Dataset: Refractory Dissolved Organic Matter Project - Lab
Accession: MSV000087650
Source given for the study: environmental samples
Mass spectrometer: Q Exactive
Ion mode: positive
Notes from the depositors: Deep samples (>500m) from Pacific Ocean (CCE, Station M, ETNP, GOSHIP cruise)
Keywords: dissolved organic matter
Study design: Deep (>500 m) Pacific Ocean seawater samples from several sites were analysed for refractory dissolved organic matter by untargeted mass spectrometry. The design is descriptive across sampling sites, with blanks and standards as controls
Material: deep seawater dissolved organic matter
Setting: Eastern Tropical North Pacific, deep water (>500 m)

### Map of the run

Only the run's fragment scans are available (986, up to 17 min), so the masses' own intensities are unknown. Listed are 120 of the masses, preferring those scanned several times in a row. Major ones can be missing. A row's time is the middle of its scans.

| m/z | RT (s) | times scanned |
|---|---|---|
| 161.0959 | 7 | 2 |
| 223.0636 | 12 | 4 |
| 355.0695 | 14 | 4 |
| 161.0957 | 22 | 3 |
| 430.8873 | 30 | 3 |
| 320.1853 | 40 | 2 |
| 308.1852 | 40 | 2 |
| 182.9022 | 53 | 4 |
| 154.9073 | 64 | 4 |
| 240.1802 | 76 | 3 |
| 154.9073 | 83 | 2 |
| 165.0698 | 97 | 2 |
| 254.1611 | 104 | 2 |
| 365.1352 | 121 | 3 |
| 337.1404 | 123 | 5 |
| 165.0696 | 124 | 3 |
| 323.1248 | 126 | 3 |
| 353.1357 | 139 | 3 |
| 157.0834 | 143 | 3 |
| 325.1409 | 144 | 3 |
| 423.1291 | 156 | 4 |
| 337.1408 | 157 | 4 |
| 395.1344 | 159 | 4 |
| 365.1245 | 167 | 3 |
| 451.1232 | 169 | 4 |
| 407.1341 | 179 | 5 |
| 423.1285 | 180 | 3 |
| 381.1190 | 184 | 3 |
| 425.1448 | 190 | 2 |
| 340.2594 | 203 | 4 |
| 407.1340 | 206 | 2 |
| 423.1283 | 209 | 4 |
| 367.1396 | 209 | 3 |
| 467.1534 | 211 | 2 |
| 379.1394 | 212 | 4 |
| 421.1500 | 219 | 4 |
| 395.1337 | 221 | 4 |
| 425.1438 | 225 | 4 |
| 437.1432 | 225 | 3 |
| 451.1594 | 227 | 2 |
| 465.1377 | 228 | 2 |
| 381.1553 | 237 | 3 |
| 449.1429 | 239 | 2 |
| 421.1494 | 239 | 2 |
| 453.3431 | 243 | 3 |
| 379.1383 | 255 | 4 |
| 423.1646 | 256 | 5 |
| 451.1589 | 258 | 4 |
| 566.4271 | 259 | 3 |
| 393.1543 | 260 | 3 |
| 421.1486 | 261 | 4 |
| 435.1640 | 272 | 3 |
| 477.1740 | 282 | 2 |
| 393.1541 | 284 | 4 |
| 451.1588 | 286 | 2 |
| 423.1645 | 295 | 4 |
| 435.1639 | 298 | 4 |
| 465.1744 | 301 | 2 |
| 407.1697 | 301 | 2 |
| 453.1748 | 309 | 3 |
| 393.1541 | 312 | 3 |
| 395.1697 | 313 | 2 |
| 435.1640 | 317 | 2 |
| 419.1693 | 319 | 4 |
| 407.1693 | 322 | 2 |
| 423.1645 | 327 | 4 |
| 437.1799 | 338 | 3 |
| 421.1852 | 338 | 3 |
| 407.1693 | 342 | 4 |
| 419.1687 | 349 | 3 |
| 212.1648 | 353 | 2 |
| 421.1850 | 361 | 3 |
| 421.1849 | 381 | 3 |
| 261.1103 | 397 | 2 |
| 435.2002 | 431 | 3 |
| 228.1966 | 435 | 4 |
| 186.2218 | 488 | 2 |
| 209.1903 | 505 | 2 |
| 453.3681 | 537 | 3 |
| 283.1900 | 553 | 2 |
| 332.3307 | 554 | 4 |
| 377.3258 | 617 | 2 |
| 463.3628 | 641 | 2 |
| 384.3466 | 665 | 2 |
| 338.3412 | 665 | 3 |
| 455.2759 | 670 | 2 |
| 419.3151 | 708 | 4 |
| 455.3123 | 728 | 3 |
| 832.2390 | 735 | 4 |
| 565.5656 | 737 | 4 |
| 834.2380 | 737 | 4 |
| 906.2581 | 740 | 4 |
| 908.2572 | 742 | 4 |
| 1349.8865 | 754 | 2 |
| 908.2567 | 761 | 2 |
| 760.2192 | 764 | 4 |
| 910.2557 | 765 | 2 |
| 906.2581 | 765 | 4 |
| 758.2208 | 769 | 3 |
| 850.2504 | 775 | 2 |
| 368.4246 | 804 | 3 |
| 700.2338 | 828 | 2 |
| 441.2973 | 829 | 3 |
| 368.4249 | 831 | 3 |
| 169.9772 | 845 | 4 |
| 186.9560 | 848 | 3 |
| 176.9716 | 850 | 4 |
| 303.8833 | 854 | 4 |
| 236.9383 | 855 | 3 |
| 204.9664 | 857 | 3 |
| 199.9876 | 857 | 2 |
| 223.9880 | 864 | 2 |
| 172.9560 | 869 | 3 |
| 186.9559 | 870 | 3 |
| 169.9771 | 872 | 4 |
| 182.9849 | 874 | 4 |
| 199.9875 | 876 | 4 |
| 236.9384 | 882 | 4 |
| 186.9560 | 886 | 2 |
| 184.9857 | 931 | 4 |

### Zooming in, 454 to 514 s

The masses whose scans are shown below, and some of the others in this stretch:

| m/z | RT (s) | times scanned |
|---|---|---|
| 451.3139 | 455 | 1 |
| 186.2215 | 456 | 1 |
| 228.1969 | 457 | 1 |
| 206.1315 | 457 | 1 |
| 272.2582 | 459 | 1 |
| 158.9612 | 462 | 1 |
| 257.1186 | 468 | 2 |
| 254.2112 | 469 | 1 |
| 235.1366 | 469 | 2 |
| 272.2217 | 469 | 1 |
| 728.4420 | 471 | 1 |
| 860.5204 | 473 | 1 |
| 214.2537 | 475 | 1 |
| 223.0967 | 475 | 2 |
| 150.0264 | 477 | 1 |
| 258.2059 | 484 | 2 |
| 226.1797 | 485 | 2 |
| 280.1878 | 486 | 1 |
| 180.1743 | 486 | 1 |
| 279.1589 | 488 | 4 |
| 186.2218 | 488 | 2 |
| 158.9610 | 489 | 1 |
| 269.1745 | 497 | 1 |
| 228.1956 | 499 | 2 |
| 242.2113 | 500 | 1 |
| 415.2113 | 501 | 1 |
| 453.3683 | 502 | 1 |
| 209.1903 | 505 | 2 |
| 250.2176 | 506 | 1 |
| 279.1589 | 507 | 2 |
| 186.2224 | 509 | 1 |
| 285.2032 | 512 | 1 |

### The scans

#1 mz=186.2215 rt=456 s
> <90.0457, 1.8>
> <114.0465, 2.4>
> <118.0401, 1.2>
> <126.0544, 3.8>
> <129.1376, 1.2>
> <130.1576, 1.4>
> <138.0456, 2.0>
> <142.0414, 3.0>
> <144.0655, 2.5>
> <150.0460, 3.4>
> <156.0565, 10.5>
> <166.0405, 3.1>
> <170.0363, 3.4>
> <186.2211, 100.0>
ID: Ion formula C12H28N+; adduct and structure open. This scan alone may not settle the call.

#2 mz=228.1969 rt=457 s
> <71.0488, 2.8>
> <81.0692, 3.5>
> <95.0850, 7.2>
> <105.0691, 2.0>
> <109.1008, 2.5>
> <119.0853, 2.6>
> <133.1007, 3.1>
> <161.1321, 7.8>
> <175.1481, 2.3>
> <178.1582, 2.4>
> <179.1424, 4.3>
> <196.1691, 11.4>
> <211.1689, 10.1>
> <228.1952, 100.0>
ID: Precursor loses NH3 to 211.1689. Fragments with one fitting formula: 109.1008 C8H13+, 95.0850 C7H11+, 81.0692 C6H9+, 71.0488 C4H7O+.

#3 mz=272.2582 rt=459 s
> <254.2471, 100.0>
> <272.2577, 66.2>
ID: C16H34NO2+; most likely C16H33NO2 as [M+H]+. No structure assigned. This scan alone may not settle the call.
Possible structures for C16H33NO2 [M+H]+ (probability):
- 3-dehydrohexadecasphinganine, CCCCCCCCCCCCCC(=O)C(N)CO 14%
- 2-hydroxy-N-methylpentadecanamide, CCCCCCCCCCCCCC(O)C(=O)NC 5%
- none of these 81%
Peaks:
- 272.2577 C16H34NO2+ precursor
- 254.2471 C16H32NO+ (H2O lost)

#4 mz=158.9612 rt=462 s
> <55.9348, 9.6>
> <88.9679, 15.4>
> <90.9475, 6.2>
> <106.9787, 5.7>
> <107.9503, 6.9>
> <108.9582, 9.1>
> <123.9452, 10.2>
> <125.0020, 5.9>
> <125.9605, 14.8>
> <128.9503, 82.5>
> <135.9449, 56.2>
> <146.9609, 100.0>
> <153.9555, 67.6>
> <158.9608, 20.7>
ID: Reads as inorganic or metal-containing ion.

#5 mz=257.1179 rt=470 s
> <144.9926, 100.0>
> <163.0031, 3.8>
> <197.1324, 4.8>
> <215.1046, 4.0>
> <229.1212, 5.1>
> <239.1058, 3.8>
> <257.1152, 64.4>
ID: Likely calcium adduct ion: CaC13H22ONa+.

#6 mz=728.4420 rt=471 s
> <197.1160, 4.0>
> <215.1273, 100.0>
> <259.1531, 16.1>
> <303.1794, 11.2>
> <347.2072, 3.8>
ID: C34H66NO15+; most likely C34H62O15 as [M+NH4]+. No structure assigned.
Possible structures for C34H62O15 [M+NH4]+ (probability):
- O=C(O)CCCCCCCC(=O)OCCOCCOCCOCCOCCOCCOCCOCCOC(=O)CCCCCCCC(=O)O (in silico) 15%
- none of these 85%
Peaks:
- 303.1794 C15H27O6+
- 259.1531 C13H23O5+
- 215.1273 C11H19O4+
- 197.1160 C11H17O3+

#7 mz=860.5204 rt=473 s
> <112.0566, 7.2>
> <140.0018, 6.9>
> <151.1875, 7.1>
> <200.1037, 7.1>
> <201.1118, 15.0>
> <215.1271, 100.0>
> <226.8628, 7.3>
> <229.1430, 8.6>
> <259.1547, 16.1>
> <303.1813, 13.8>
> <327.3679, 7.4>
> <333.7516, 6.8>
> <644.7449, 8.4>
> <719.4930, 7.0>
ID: C40H78NO18+; most likely C40H74O18 as [M+NH4]+. No structure assigned. This scan alone may not settle the call.
Possible structures for C40H74O18 [M+NH4]+ (probability):
- O=C(O)CCCCCCCC(=O)OCCOCCOCCOCCOCCOCCOCCOCCOCCOCCOCCOC(=O)CCCCCCCC(=O)O (in silico) 12%
- none of these 88%
Peaks:
- 719.4930 C38H71O12+
- 303.1813 C18H25NO3+•
- 259.1547 C16H21NO2+•
- 229.1430 C12H21O4+
- 215.1271 C11H19O4+
- 201.1118 C10H17O4+

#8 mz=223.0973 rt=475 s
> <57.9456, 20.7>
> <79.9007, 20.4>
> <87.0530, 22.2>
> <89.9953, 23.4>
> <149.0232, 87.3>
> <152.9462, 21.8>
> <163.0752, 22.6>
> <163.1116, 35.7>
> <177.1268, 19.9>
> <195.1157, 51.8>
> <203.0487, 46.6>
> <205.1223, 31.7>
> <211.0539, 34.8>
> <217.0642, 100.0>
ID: Precursor loses C2H4O2 to 163.0752. Fragments with one fitting formula: 163.1116 C11H15O+.

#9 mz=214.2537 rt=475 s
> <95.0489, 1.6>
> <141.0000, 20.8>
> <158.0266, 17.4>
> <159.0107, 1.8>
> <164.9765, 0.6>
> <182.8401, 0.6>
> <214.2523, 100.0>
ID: Ion formula probably C14H32N+.

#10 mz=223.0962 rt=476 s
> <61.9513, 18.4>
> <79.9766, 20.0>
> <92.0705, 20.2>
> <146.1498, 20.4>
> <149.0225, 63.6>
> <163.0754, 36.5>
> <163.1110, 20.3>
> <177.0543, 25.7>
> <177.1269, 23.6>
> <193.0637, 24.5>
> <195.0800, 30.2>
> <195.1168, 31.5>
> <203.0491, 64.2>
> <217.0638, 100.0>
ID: Ion formula C12H15O4+; adduct and structure open.

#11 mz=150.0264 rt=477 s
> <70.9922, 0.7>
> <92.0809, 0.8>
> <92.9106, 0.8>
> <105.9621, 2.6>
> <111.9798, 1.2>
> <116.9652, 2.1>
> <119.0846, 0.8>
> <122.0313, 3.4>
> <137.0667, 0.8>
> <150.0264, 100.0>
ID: Precursor loses CO to 122.0313.

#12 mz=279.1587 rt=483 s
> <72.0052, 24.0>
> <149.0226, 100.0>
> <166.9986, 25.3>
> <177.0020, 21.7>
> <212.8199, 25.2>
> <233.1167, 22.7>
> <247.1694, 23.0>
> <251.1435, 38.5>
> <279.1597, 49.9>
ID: Ion formula C16H23O4+; adduct and structure open.

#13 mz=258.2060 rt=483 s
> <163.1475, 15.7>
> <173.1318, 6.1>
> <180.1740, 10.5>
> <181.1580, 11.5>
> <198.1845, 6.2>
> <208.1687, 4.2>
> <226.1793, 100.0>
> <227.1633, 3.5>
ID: C14H28NO3+; most likely C14H27NO3 as [M+H]+. No structure assigned.
Possible structures for C14H27NO3 [M+H]+ (probability):
- COC(=O)CCCCCCCCCCCC(N)=O (in silico) 9%
- 14-amino-14-oxotetradecanoic acid, NC(=O)CCCCCCCCCCCCC(=O)O (in silico) 3%
- none of these 88%
Peaks:
- 226.1793 C13H24NO2+ (CH4O lost)
- 208.1687 C13H22NO+
- 198.1845 C12H24NO+ (C2H4O2 lost)
- 181.1580 C12H21O+ (C2H7NO2 lost)
- 180.1740 C12H22N+ (C2H6O3 lost)
- 173.1318 C13H17+
- 163.1475 C12H19+

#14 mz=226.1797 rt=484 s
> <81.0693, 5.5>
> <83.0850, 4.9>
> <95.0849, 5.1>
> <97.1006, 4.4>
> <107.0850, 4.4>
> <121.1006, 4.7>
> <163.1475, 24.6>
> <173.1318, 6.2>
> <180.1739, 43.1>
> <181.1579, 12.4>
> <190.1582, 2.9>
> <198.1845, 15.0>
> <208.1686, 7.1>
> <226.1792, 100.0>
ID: Ion formula C13H24NO2+; adduct and structure open.
Peaks:
- 226.1792 C13H24NO2+ precursor
- 208.1686 C13H22NO+ (H2O lost)
- 198.1845 C12H24NO+ (CO lost)
- 190.1582 C13H20N+ (2 H2O lost)
- 181.1579 C12H21O+ (CH3NO lost)
- 180.1739 C12H22N+ (CH2O2 lost)
- 173.1318 C13H17+ (2 H2O + NH3 lost)
- 163.1475 C12H19+ (CH5NO2 lost)
- 121.1006 C9H13+
- 107.0850 C8H11+
- 97.1006 C7H13+
- 95.0849 C7H11+
- 83.0850 C6H11+
- 81.0693 C6H9+

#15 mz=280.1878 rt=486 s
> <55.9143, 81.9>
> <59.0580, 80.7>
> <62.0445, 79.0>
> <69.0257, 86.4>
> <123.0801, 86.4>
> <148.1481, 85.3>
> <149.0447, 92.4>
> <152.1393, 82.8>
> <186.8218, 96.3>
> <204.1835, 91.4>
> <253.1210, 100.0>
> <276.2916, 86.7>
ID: Appears at about the same time as scan 13, and the two masses fit one molecule, C14H27NO3, as [M+H]+ there and [M+Na]+ here. So this ion is probably C14H27NNaO3+.

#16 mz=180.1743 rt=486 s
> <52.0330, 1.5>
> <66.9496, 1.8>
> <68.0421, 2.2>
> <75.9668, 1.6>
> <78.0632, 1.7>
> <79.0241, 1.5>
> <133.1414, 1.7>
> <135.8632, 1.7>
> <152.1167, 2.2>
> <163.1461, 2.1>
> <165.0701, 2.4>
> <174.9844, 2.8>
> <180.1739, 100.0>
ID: Ion formula probably C12H22N+. May be an in-source fragment.

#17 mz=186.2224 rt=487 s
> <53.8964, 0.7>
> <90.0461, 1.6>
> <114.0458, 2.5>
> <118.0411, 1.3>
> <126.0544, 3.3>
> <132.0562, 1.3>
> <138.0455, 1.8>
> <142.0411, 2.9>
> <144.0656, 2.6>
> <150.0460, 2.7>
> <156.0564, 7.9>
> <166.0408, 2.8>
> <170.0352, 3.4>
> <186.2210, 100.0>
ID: Unknown.

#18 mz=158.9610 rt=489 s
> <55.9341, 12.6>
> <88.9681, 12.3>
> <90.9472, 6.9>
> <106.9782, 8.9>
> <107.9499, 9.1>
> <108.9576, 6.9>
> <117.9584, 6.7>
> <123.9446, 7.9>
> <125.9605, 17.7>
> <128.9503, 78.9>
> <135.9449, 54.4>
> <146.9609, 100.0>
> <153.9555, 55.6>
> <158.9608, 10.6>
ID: Reads as inorganic or metal-containing ion.

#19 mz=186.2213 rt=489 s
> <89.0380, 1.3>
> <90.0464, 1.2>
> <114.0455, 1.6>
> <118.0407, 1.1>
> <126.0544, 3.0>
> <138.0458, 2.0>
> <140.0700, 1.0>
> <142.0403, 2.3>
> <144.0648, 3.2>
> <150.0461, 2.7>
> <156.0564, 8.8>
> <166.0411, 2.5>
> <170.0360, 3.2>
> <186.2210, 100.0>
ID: Ion formula C12H28N+; adduct and structure open. This scan alone may not settle the call.

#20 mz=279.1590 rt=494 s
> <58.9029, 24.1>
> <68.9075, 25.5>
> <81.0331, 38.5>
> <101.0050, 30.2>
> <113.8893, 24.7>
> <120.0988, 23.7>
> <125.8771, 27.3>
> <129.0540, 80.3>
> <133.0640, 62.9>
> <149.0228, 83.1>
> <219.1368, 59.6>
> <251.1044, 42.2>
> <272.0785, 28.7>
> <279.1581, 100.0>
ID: C16H23O4+; most likely C16H22O4 as [M+H]+. No structure assigned. Likely class: Benzene and substituted derivatives.
Peaks:
- 279.1581 C16H23O4+ precursor
- 219.1368 C14H19O2+ (C2H4O2 lost)
- 149.0228 C8H5O3+
- 133.0640 C9H9O+
- 129.0540 C6H9O3+
- 81.0331 C5H5O+

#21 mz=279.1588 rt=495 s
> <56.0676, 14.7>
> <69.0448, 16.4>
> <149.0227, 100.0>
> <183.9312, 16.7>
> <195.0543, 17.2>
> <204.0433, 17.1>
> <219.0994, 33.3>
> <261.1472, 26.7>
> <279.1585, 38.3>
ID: Ion formula C16H23O4+; adduct and structure open. Likely class: Benzene and substituted derivatives.
Possible structures for C16H22O4 [M+H]+ (probability):
- Octyl hydrogen phthalate, CCCCCCCCOC(=O)c1ccccc1C(=O)O 15%
- Diisobutyl phthalate, CC(C)COC(=O)c1ccccc1C(=O)OCC(C)C 5%
- Dibutyl phthalate, CCCCOC(=O)c1ccccc1C(=O)OCCCC 4%
- none of these 76%
Peaks:
- 279.1585 C16H23O4+ precursor
- 261.1472 C16H21O3+ (H2O lost)
- 149.0227 C8H5O3+

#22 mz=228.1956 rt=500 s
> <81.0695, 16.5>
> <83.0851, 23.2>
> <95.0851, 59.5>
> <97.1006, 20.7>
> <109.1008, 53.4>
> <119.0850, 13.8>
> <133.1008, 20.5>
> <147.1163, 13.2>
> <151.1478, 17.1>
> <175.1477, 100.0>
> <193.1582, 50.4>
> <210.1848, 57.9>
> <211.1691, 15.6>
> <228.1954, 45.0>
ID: Ion formula C13H26NO2+; adduct and structure open. Likely class: Fatty Acyls.
Peaks:
- 228.1954 C13H26NO2+ precursor
- 211.1691 C13H23O2+ (NH3 lost)
- 210.1848 C13H24NO+ (H2O lost)
- 193.1582 C13H21O+ (H2O + NH3 lost)
- 175.1477 C13H19+ (2 H2O + NH3 lost)
- 151.1478 C11H19+ (C2H7NO2 lost)
- 147.1163 C11H15+
- 133.1008 C10H13+
- 119.0850 C9H11+
- 109.1008 C8H13+
- 97.1006 C7H13+
- 95.0851 C7H11+
- 83.0851 C6H11+
- 81.0695 C6H9+

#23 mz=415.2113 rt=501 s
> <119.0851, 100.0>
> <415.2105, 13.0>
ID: Ion formula C24H31O6+; adduct and structure open. This scan alone may not settle the call.
Possible structures for C24H30O6 [M+H]+ (probability):
- Eplerenone, COC(=O)C1CC2=CC(=O)CCC2(C)C23OC2CC2(C)C(CCC24CCC(=O)O4)C13 23%
- COC(=O)C1C=C2CC(=O)CCC2(C)C2C(=O)CC3(C)C(CCC34CCC(=O)O4)C12 7%
- COC(=O)C1CC2=CC(=O)CCC2(C)C2C(=O)CC3(C)C(CCC34CCC(=O)O4)C12 4%
- none of these 66%
Peaks:
- 415.2105 C24H31O6+ precursor
- 119.0851 C9H11+

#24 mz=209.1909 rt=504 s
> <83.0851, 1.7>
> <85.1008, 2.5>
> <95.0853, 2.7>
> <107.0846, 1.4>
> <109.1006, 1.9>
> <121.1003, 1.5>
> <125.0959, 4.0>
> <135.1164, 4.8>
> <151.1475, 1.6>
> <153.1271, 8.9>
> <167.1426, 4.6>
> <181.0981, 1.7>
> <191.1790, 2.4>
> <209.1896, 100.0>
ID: C14H25O+; most likely C14H24O as [M+H]+. No structure assigned.
Possible structures (probability):
- 3-hexyl-5,5-dimethylcyclohex-2-en-1-one, CCCCCCC1=CC(=O)CC(C)(C)C1 as [M+H]+ 5%
- tetradeca-3,5-dien-2-one, CCCCCCCCC=CC=CC(C)=O as [M+H]+ 5%
- 2,4,7,9-Tetramethyl-5-decyne-4,7-diol, CC(C)CC(C)(O)C#CC(C)(O)CC(C)C as [M+H-H2O]+ 4%
- none of these 86%
Peaks:
- 209.1896 C14H25O+ precursor
- 191.1790 C14H23+ (H2O lost)
- 167.1426 C11H19O+ (C3H6 lost)
- 153.1271 C10H17O+ (C4H8 lost)
- 151.1475 C11H19+ (C3H6O lost)
- 135.1164 C10H15+ (C4H10O lost)
- 125.0959 C8H13O+ (C6H12 lost)
- 121.1003 C9H13+ (C5H12O lost)
- 109.1006 C8H13+
- 107.0846 C8H11+
- 95.0853 C7H11+
- 85.1008 C6H13+
- 83.0851 C6H11+

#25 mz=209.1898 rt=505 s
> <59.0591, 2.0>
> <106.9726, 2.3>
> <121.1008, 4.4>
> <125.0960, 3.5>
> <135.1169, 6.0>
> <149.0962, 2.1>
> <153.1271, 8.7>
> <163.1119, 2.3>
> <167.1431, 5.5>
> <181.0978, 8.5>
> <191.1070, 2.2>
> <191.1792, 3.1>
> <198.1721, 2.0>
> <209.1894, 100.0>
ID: Ion formula C14H25O+; adduct and structure open.
Peaks:
- 209.1894 C14H25O+ precursor
- 191.1792 C14H23+ (H2O lost)
- 167.1431 C11H19O+ (C3H6 lost)
- 153.1271 C10H17O+ (C4H8 lost)
- 135.1169 C10H15+ (C4H10O lost)
- 125.0960 C8H13O+ (C6H12 lost)
- 121.1008 C9H13+ (C5H12O lost)

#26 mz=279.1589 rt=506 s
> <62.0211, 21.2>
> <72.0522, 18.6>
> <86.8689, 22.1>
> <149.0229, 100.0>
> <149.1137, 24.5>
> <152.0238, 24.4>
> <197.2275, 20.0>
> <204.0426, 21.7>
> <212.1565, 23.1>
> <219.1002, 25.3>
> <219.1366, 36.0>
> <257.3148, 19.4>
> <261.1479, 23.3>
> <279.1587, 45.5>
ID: C16H23O4+; most likely C16H22O4 as [M+H]+. No structure assigned.

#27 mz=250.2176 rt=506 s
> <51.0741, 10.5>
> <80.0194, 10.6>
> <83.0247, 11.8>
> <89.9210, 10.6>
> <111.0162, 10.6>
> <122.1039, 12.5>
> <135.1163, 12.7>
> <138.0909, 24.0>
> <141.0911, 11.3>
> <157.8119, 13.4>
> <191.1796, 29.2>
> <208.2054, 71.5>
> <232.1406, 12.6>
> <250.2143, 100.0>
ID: Fragments with one fitting formula: 138.0909 C8H12NO+, 135.1163 C10H15+.

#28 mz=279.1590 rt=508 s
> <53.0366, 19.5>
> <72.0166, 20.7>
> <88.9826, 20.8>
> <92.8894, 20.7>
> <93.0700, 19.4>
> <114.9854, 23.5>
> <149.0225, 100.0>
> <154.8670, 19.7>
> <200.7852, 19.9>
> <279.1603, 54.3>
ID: Ion formula probably C16H23O4+.

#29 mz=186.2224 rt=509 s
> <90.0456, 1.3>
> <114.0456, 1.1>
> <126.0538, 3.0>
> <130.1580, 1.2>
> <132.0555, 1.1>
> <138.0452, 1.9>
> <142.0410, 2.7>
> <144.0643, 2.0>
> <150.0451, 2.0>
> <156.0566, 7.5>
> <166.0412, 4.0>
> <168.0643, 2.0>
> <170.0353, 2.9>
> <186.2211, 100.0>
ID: Fragments with one fitting formula: 130.1580 C8H20N+.

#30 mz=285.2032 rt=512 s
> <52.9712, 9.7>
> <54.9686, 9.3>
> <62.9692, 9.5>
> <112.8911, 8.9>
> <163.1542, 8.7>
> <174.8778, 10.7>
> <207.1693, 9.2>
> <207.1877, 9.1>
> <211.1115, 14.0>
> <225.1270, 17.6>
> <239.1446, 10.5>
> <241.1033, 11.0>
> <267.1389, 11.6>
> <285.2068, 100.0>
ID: Ion formula C14H30NaO4+; adduct and structure open. This ion alone may not settle the call.

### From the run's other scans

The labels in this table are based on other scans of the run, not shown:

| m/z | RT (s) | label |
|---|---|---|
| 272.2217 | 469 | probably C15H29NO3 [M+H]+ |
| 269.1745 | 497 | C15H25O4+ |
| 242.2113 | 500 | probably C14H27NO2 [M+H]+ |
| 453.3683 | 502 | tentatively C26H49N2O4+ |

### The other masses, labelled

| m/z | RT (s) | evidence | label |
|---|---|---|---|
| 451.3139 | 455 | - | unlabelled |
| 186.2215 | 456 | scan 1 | probably C12H28N+ |
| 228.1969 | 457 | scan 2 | unlabelled |
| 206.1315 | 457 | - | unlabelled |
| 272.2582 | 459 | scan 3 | probably C16H33NO2 [M+H]+ |
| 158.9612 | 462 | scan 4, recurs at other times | probably an inorganic or metal-containing ion (perhaps background, or a peak's tail) |
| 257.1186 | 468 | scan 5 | probably a calcium adduct ion |
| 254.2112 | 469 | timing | probably [M+H-H2O]+ of the molecule that gives 272.2217 (C15H29NO3) |
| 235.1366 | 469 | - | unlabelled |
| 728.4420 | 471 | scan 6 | probably C34H62O15 [M+NH4]+ |
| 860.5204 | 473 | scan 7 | probably C40H74O18 [M+NH4]+ |
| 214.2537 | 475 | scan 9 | tentatively C14H32N+ |
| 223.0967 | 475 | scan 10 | probably C12H15O4+ |
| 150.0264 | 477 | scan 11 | unlabelled |
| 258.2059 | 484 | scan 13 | probably C14H27NO3 [M+H]+ |
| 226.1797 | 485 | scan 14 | C13H24NO2+ |
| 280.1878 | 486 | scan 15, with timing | probably [M+Na]+ of the molecule that gives 258.2059 (C14H27NO3) |
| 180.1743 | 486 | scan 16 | tentatively C12H22N+ |
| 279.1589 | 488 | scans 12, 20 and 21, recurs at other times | probably C16H22O4 [M+H]+ (perhaps background, or a peak's tail) |
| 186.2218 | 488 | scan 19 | probably C12H28N+ |
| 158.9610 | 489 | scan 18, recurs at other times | probably an inorganic or metal-containing ion (perhaps background, or a peak's tail) |
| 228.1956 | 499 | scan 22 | C13H26NO2+ |
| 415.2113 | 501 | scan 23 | probably C24H31O6+ |
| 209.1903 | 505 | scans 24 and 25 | probably C14H24O [M+H]+ |
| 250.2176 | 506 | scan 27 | unlabelled |
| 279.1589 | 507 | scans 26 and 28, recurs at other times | probably C16H22O4 [M+H]+ (perhaps background, or a peak's tail) |
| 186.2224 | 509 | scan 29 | unlabelled |
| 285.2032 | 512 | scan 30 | probably C14H30NaO4+ |

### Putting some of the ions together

- At 469 s, 2 masses probably come from one molecule, C15H29NO3: 272.2217 [M+H]+ and 254.2112 [M+H-H2O]+.
- At 484 s, 2 masses probably come from one molecule, C14H27NO3: 258.2059 [M+H]+ and 280.1878 [M+Na]+.